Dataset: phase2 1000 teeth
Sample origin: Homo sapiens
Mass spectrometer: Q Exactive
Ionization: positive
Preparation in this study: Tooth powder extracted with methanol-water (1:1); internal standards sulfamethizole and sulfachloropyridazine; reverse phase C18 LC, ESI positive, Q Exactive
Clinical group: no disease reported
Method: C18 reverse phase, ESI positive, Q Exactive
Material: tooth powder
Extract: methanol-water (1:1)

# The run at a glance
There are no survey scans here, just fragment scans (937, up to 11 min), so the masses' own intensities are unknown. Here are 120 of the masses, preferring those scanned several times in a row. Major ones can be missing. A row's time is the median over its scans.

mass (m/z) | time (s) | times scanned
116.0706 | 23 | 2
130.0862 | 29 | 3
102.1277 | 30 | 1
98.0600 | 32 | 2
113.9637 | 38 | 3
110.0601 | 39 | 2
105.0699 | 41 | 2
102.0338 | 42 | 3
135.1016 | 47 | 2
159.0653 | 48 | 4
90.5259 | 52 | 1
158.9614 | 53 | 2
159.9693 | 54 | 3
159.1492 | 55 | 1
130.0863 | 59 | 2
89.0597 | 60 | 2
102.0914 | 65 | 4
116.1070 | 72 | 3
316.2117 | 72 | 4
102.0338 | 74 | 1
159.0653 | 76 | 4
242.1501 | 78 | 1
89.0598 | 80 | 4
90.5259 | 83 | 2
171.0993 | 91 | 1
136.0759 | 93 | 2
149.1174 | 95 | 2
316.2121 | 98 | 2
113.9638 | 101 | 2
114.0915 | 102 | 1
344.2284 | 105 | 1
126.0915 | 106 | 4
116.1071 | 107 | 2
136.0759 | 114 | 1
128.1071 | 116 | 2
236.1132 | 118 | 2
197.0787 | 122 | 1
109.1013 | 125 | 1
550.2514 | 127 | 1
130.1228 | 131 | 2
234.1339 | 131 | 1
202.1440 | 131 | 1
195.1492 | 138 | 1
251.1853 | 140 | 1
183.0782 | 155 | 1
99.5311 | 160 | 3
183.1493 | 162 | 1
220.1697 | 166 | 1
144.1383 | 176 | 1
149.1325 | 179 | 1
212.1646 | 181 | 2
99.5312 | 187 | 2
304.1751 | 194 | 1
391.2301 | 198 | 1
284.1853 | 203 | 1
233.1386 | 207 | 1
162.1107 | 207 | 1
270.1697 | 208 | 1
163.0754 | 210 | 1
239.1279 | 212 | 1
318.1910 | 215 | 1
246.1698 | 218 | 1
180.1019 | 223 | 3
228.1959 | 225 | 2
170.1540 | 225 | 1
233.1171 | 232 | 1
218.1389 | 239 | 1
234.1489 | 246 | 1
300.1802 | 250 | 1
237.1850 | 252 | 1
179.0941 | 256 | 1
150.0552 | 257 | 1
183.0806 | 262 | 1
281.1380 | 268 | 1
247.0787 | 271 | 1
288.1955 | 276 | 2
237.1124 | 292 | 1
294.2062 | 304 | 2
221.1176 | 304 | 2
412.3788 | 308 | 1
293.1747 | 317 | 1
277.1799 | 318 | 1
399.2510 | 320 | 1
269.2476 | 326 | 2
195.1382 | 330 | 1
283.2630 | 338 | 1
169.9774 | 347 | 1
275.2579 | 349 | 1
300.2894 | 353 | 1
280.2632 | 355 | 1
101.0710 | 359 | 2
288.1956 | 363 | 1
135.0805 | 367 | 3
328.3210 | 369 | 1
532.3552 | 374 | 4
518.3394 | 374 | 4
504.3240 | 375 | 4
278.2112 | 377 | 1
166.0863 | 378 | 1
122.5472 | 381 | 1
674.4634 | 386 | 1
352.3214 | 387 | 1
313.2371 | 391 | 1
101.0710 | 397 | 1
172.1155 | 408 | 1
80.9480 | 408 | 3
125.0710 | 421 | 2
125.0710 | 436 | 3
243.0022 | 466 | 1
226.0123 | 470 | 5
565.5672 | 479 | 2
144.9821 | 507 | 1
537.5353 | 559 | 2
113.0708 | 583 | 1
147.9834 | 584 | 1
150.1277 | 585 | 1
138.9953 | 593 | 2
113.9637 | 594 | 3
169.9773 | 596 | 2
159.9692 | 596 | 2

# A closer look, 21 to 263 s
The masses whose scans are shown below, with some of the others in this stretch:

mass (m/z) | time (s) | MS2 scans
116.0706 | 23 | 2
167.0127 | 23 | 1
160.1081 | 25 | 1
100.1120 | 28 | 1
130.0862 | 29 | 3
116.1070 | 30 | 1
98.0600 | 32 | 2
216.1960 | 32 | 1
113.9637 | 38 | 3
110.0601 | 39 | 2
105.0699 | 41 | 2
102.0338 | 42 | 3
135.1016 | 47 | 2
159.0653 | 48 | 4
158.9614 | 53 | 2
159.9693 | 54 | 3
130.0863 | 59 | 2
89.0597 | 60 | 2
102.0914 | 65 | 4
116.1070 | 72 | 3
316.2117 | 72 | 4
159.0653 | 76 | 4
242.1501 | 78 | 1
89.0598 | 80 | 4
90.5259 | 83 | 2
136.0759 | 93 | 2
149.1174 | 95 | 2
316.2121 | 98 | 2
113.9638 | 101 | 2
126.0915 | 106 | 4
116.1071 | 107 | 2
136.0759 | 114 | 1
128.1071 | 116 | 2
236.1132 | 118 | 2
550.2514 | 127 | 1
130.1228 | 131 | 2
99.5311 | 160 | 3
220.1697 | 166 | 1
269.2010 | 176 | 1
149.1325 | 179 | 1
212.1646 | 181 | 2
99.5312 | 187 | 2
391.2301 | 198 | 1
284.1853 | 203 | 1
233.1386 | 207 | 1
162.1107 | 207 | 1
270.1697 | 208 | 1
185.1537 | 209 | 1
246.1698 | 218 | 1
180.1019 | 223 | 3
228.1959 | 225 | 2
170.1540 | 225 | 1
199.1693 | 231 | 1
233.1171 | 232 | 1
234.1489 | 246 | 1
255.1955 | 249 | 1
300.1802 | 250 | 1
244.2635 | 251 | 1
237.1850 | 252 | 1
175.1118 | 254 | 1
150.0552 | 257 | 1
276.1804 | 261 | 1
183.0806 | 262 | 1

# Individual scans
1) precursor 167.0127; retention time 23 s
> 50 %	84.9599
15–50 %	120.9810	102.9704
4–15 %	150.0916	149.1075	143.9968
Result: Reads as inorganic or metal-containing ion. Estimated probability 0.80.

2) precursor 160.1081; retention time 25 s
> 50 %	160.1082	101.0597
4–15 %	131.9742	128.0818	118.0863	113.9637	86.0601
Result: C6H14N3O2+; most likely C6H13N3O2 as [M+H]+. No structure assigned. Estimated probability 0.99. Likely class: Carboxylic acids and derivatives.
Chance of each structure for C6H13N3O2 [M+H]+:
Guanidinobutyric acid methyl ester, COC(=O)CCCNC(=N)N (0.38)
delta-guanidinovaleric acid, N=C(N)NCCCCC(=O)O (0.07)
other (0.55)
Peak formulas, by exact mass:
86.0601: C4H8NO+ loss of C2H6N2O
101.0597: C5H9O2+ loss of CH5N3
118.0863: C5H12NO2+ loss of CH2N2
128.0818: C5H10N3O+ loss of CH4O
160.1082: C6H14N3O2+ precursor

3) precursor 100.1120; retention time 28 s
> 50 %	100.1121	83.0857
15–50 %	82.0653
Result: Composition C6H14N+; not identified further. Estimated probability 1.00.
Peak formulas, by exact mass:
83.0857: C6H11+ loss of NH3
100.1121: C6H14N+ precursor

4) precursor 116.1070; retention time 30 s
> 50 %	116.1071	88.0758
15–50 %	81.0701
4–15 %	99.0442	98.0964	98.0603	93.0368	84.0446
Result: Composition C6H14NO+; not identified further. May be an in-source fragment. Estimated probability 1.00.
Peak formulas, by exact mass:
81.0701: C6H9+ loss of H2O + NH3
88.0758: C4H10NO+ loss of C2H4
98.0964: C6H12N+ loss of H2O
116.1071: C6H14NO+ precursor

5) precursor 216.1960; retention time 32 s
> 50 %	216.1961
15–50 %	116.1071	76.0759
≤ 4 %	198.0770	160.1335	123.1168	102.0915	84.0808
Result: Composition C12H26NO2+; not identified further. Estimated probability 1.00.
Peak formulas, by exact mass:
76.0759: C3H10NO+
84.0808: C5H10N+
102.0915: C5H12NO+
116.1071: C6H14NO+
123.1168: C9H15+
160.1335: C8H18NO2+ loss of C4H8
216.1961: C12H26NO2+ precursor

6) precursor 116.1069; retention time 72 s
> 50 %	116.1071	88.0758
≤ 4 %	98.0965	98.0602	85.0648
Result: Composition C6H14NO+; not identified further. Estimated probability 1.00.
Peak formulas, by exact mass:
85.0648: C5H9O+ loss of CH5N
88.0758: C4H10NO+ loss of C2H4
98.0965: C6H12N+ loss of H2O
116.1071: C6H14NO+ precursor

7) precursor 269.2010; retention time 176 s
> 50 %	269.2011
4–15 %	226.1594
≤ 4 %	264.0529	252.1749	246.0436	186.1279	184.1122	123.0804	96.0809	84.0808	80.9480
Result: Ion formula probably C18H25N2+. Estimated probability 0.83.
Peak formulas, by exact mass:
84.0808: C5H10N+
96.0809: C6H10N+
184.1122: C13H14N+ loss of C5H11N
186.1279: C13H16N+ loss of C5H9N
226.1594: C16H20N+ loss of C2H5N
252.1749: C18H22N+ loss of NH3
269.2011: C18H25N2+ precursor

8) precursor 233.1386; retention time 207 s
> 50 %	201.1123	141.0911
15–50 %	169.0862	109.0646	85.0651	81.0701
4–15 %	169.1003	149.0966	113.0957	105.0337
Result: C11H21O5+; most likely C11H20O5 as [M+H]+. No structure assigned. Estimated probability 0.98.
Peak formulas, by exact mass:
81.0701: C6H9+
85.0651: C5H9O+
105.0337: C7H5O+
109.0646: C7H9O+
113.0957: C7H13O+
141.0911: C8H13O2+ loss of C3H8O3
149.0966: C10H13O+
169.0862: C9H13O3+
201.1123: C10H17O4+ loss of CH4O

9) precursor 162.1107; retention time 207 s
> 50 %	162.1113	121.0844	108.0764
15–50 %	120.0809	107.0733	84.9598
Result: Composition C10H13N2+; not identified further. What was isolated is the M+1 isotope of that ion.

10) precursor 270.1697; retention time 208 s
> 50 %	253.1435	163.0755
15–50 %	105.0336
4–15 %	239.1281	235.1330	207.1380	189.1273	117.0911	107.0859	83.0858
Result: Ion formula probably C14H24NO4+. Estimated probability 0.83.
Peak formulas, by exact mass:
83.0858: C6H11+
105.0336: C7H5O+
107.0859: C8H11+
117.0911: C6H13O2+
189.1273: C13H17O+
207.1380: C13H19O2+ loss of CH5NO2
235.1330: C14H19O3+ loss of H2O + NH3
239.1281: C13H19O4+ loss of CH5N
253.1435: C14H21O4+ loss of NH3

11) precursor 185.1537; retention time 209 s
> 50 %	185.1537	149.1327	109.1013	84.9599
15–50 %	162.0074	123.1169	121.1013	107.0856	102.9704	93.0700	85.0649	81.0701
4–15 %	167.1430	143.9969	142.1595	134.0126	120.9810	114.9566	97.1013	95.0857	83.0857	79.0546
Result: C11H21O2+; most likely C11H20O2 as [M+H]+. No structure assigned. Estimated probability 0.91.
Peak formulas, by exact mass:
79.0546: C6H7+
81.0701: C6H9+
83.0857: C6H11+
85.0649: C5H9O+
93.0700: C7H9+
95.0857: C7H11+ loss of C4H10O2
97.1013: C7H13+ loss of C4H8O2
107.0856: C8H11+
109.1013: C8H13+ loss of C3H8O2
121.1013: C9H13+
123.1169: C9H15+ loss of C2H6O2
149.1327: C11H17+ loss of 2 H2O
167.1430: C11H19O+ loss of H2O
185.1537: C11H21O2+ precursor

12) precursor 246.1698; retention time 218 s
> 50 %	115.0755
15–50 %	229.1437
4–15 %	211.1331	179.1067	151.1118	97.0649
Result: Composition C12H24NO4+; not identified further. Estimated probability 1.00.
Peak formulas, by exact mass:
97.0649: C6H9O+
115.0755: C6H11O2+
151.1118: C10H15O+
179.1067: C11H15O2+
211.1331: C12H19O3+ loss of H2O + NH3
229.1437: C12H21O4+ loss of NH3

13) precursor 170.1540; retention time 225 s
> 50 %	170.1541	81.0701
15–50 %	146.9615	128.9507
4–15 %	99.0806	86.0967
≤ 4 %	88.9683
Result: Composition C10H20NO+; not identified further. Estimated probability 0.99.
Peak formulas, by exact mass:
81.0701: C6H9+ loss of C4H11NO
86.0967: C5H12N+ loss of C5H8O
99.0806: C6H11O+ loss of C4H9N
170.1541: C10H20NO+ precursor

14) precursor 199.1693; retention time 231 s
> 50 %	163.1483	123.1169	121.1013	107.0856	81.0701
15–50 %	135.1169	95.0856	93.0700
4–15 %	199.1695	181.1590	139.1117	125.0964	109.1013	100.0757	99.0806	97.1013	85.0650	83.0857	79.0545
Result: C12H23O2+; most likely C12H22O2 as [M+H]+. No structure assigned. Estimated probability 0.83.
Peak formulas, by exact mass:
79.0545: C6H7+
81.0701: C6H9+
83.0857: C6H11+
85.0650: C5H9O+
93.0700: C7H9+
95.0856: C7H11+
97.1013: C7H13+
99.0806: C6H11O+
107.0856: C8H11+
109.1013: C8H13+ loss of C4H10O2
121.1013: C9H13+
123.1169: C9H15+ loss of C3H8O2
125.0964: C8H13O+ loss of C4H10O
135.1169: C10H15+
139.1117: C9H15O+ loss of C3H8O
163.1483: C12H19+ loss of 2 H2O
181.1590: C12H21O+ loss of H2O
199.1695: C12H23O2+ precursor

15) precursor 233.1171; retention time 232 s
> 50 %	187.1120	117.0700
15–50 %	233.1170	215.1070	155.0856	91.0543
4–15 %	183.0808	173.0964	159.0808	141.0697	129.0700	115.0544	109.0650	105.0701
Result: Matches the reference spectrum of Dihydrokavain. Formula C14H16O3, ion [M+H]+, structure COC1=CC(=O)OC(CCc2ccccc2)C1. Isomers are not excluded. Belongs to Phenylpropanoids and polyketides / Kavalactones.
Peak formulas, by exact mass:
91.0543: C7H7+ benzyl/tropylium
105.0701: C8H9+ (piece *CCc1ccccc1)
109.0650: C7H9O+
115.0544: C9H7+
117.0700: C9H9+
129.0700: C10H9+
141.0697: C11H9+ loss of C3H8O3
155.0856: C12H11+ loss of C2H6O3
159.0808: C11H11O+ loss of C3H6O2
173.0964: C12H13O+ loss of C2H4O2
183.0808: C13H11O+
187.1120: C13H15O+ loss of CH2O2
215.1070: C14H15O2+ loss of H2O
233.1170: C14H17O3+ precursor

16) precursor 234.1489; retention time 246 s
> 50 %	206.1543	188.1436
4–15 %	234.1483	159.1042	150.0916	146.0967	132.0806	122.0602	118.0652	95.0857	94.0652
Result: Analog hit: fusaric acid | CCCCc1ccc(C(=O)O)nc1 | [M+H]+ | delta +54.0470 | +C4H6. 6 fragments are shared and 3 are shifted. Likely C14H19NO2, observed as [M+H]+. Treat the relationship as a lead only.
Peak formulas, by exact mass:
94.0652: C6H8N+
118.0652: C8H8N+
132.0806: C9H10N+
146.0967: C10H12N+ loss of C4H8O2
188.1436: C13H18N+ loss of CH2O2
206.1543: C13H20NO+ loss of CO
234.1483: C14H20NO2+ precursor

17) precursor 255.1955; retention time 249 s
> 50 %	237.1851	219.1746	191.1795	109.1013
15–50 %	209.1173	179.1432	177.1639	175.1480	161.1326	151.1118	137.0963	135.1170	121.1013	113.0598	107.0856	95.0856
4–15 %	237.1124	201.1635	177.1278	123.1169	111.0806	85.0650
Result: Composition C15H27O3+; not identified further. Estimated probability 1.00.
Peak formulas, by exact mass:
85.0650: C5H9O+
95.0856: C7H11+
107.0856: C8H11+
109.1013: C8H13+
111.0806: C7H11O+
113.0598: C6H9O2+
121.1013: C9H13+
123.1169: C9H15+
135.1170: C10H15+
137.0963: C9H13O+
151.1118: C10H15O+
161.1326: C12H17+
175.1480: C13H19+
177.1278: C12H17O+
177.1639: C13H21+ loss of C2H6O3
179.1432: C12H19O+ loss of C3H8O2
191.1795: C14H23+ loss of CH2O2 + H2O
201.1635: C15H21+ loss of 3 H2O
219.1746: C15H23O+ loss of 2 H2O
237.1851: C15H25O2+ loss of H2O

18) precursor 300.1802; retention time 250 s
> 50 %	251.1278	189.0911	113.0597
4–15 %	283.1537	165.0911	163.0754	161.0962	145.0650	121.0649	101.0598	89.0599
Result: Composition C15H26NO5+; not identified further. Estimated probability 0.94.
Peak formulas, by exact mass:
89.0599: C4H9O2+
101.0598: C5H9O2+
113.0597: C6H9O2+
121.0649: C8H9O+
145.0650: C10H9O+
161.0962: C11H13O+
163.0754: C10H11O2+
165.0911: C10H13O2+
189.0911: C12H13O2+
251.1278: C14H19O4+
283.1537: C15H23O5+ loss of NH3

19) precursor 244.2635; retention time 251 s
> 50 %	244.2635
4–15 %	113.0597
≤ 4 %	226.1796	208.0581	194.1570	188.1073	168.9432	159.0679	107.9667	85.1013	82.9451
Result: Ion formula probably C15H34NO+.

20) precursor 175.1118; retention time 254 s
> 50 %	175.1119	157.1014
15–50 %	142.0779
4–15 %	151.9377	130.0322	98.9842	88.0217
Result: C12H15O+; most likely C12H14O as [M+H]+. No structure assigned. Estimated probability 0.86.
Peak formulas, by exact mass:
142.0779: C11H10+•
157.1014: C12H13+ loss of H2O
175.1119: C12H15O+ precursor

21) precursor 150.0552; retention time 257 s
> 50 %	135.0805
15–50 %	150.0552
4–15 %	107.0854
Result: Ion formula probably C8H8NO2+. Much of the strong signal is not assigned to this ion.

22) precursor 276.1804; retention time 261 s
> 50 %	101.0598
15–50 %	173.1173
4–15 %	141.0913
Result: Ion formula probably C13H26NO5+. Estimated probability 0.54.
Peak formulas, by exact mass:
101.0598: C5H9O2+
141.0913: C8H13O2+
173.1173: C9H17O3+

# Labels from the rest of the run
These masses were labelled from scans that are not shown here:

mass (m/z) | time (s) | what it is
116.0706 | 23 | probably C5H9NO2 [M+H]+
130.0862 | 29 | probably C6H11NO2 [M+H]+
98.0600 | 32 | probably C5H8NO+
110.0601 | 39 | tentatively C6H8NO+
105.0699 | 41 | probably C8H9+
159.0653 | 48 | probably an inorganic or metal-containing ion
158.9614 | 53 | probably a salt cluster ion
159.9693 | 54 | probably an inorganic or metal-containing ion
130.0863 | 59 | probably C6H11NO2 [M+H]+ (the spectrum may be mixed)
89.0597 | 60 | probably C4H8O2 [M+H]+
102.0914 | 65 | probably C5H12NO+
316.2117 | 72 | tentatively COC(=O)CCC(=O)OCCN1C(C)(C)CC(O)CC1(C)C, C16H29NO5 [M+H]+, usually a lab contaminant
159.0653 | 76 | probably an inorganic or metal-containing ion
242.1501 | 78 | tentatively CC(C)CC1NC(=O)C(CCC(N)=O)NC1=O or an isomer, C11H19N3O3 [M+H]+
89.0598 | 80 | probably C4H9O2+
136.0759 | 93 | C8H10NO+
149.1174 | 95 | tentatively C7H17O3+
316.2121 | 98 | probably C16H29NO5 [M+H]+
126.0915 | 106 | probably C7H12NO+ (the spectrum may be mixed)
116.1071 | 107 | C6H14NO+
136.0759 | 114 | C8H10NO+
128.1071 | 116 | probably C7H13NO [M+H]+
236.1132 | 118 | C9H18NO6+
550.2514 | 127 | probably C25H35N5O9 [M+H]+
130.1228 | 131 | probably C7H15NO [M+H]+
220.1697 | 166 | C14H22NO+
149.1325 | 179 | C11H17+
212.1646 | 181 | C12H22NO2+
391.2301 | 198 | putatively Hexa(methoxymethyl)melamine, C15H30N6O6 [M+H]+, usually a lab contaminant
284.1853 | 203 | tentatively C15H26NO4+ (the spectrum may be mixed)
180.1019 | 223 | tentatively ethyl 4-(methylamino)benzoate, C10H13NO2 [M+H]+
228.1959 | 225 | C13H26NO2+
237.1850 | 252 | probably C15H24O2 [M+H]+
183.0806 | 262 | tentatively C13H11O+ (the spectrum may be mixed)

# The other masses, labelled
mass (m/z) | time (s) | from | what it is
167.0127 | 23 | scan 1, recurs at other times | probably an inorganic or metal-containing ion (perhaps background, or a peak's tail)
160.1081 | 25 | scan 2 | probably C6H13N3O2 [M+H]+
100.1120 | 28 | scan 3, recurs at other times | C6H14N+ (perhaps background, or a peak's tail)
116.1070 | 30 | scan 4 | C6H14NO+
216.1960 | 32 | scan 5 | C12H26NO2+
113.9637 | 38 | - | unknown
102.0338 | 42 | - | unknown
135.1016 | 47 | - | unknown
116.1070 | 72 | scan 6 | C6H14NO+
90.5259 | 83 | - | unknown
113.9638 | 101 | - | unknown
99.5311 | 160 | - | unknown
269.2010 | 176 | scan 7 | tentatively C18H25N2+
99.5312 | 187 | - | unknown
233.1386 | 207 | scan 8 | probably C11H20O5 [M+H]+
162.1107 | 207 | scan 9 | perhaps an isotope peak of C10H13N2+
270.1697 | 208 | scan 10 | tentatively C14H24NO4+
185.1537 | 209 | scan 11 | probably C11H20O2 [M+H]+
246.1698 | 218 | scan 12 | C12H24NO4+
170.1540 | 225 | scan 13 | C10H20NO+
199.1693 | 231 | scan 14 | probably C12H22O2 [M+H]+
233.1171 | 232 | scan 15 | putatively Dihydrokavain, C14H16O3 [M+H]+
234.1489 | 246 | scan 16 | probably C14H19NO2 [M+H]+
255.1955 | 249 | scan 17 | C15H27O3+
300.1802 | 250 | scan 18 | C15H26NO5+
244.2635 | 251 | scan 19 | tentatively C15H34NO+
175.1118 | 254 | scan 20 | probably C12H14O [M+H]+
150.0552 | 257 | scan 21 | tentatively C8H8NO2+ (the spectrum may be mixed)
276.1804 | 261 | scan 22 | tentatively C13H26NO5+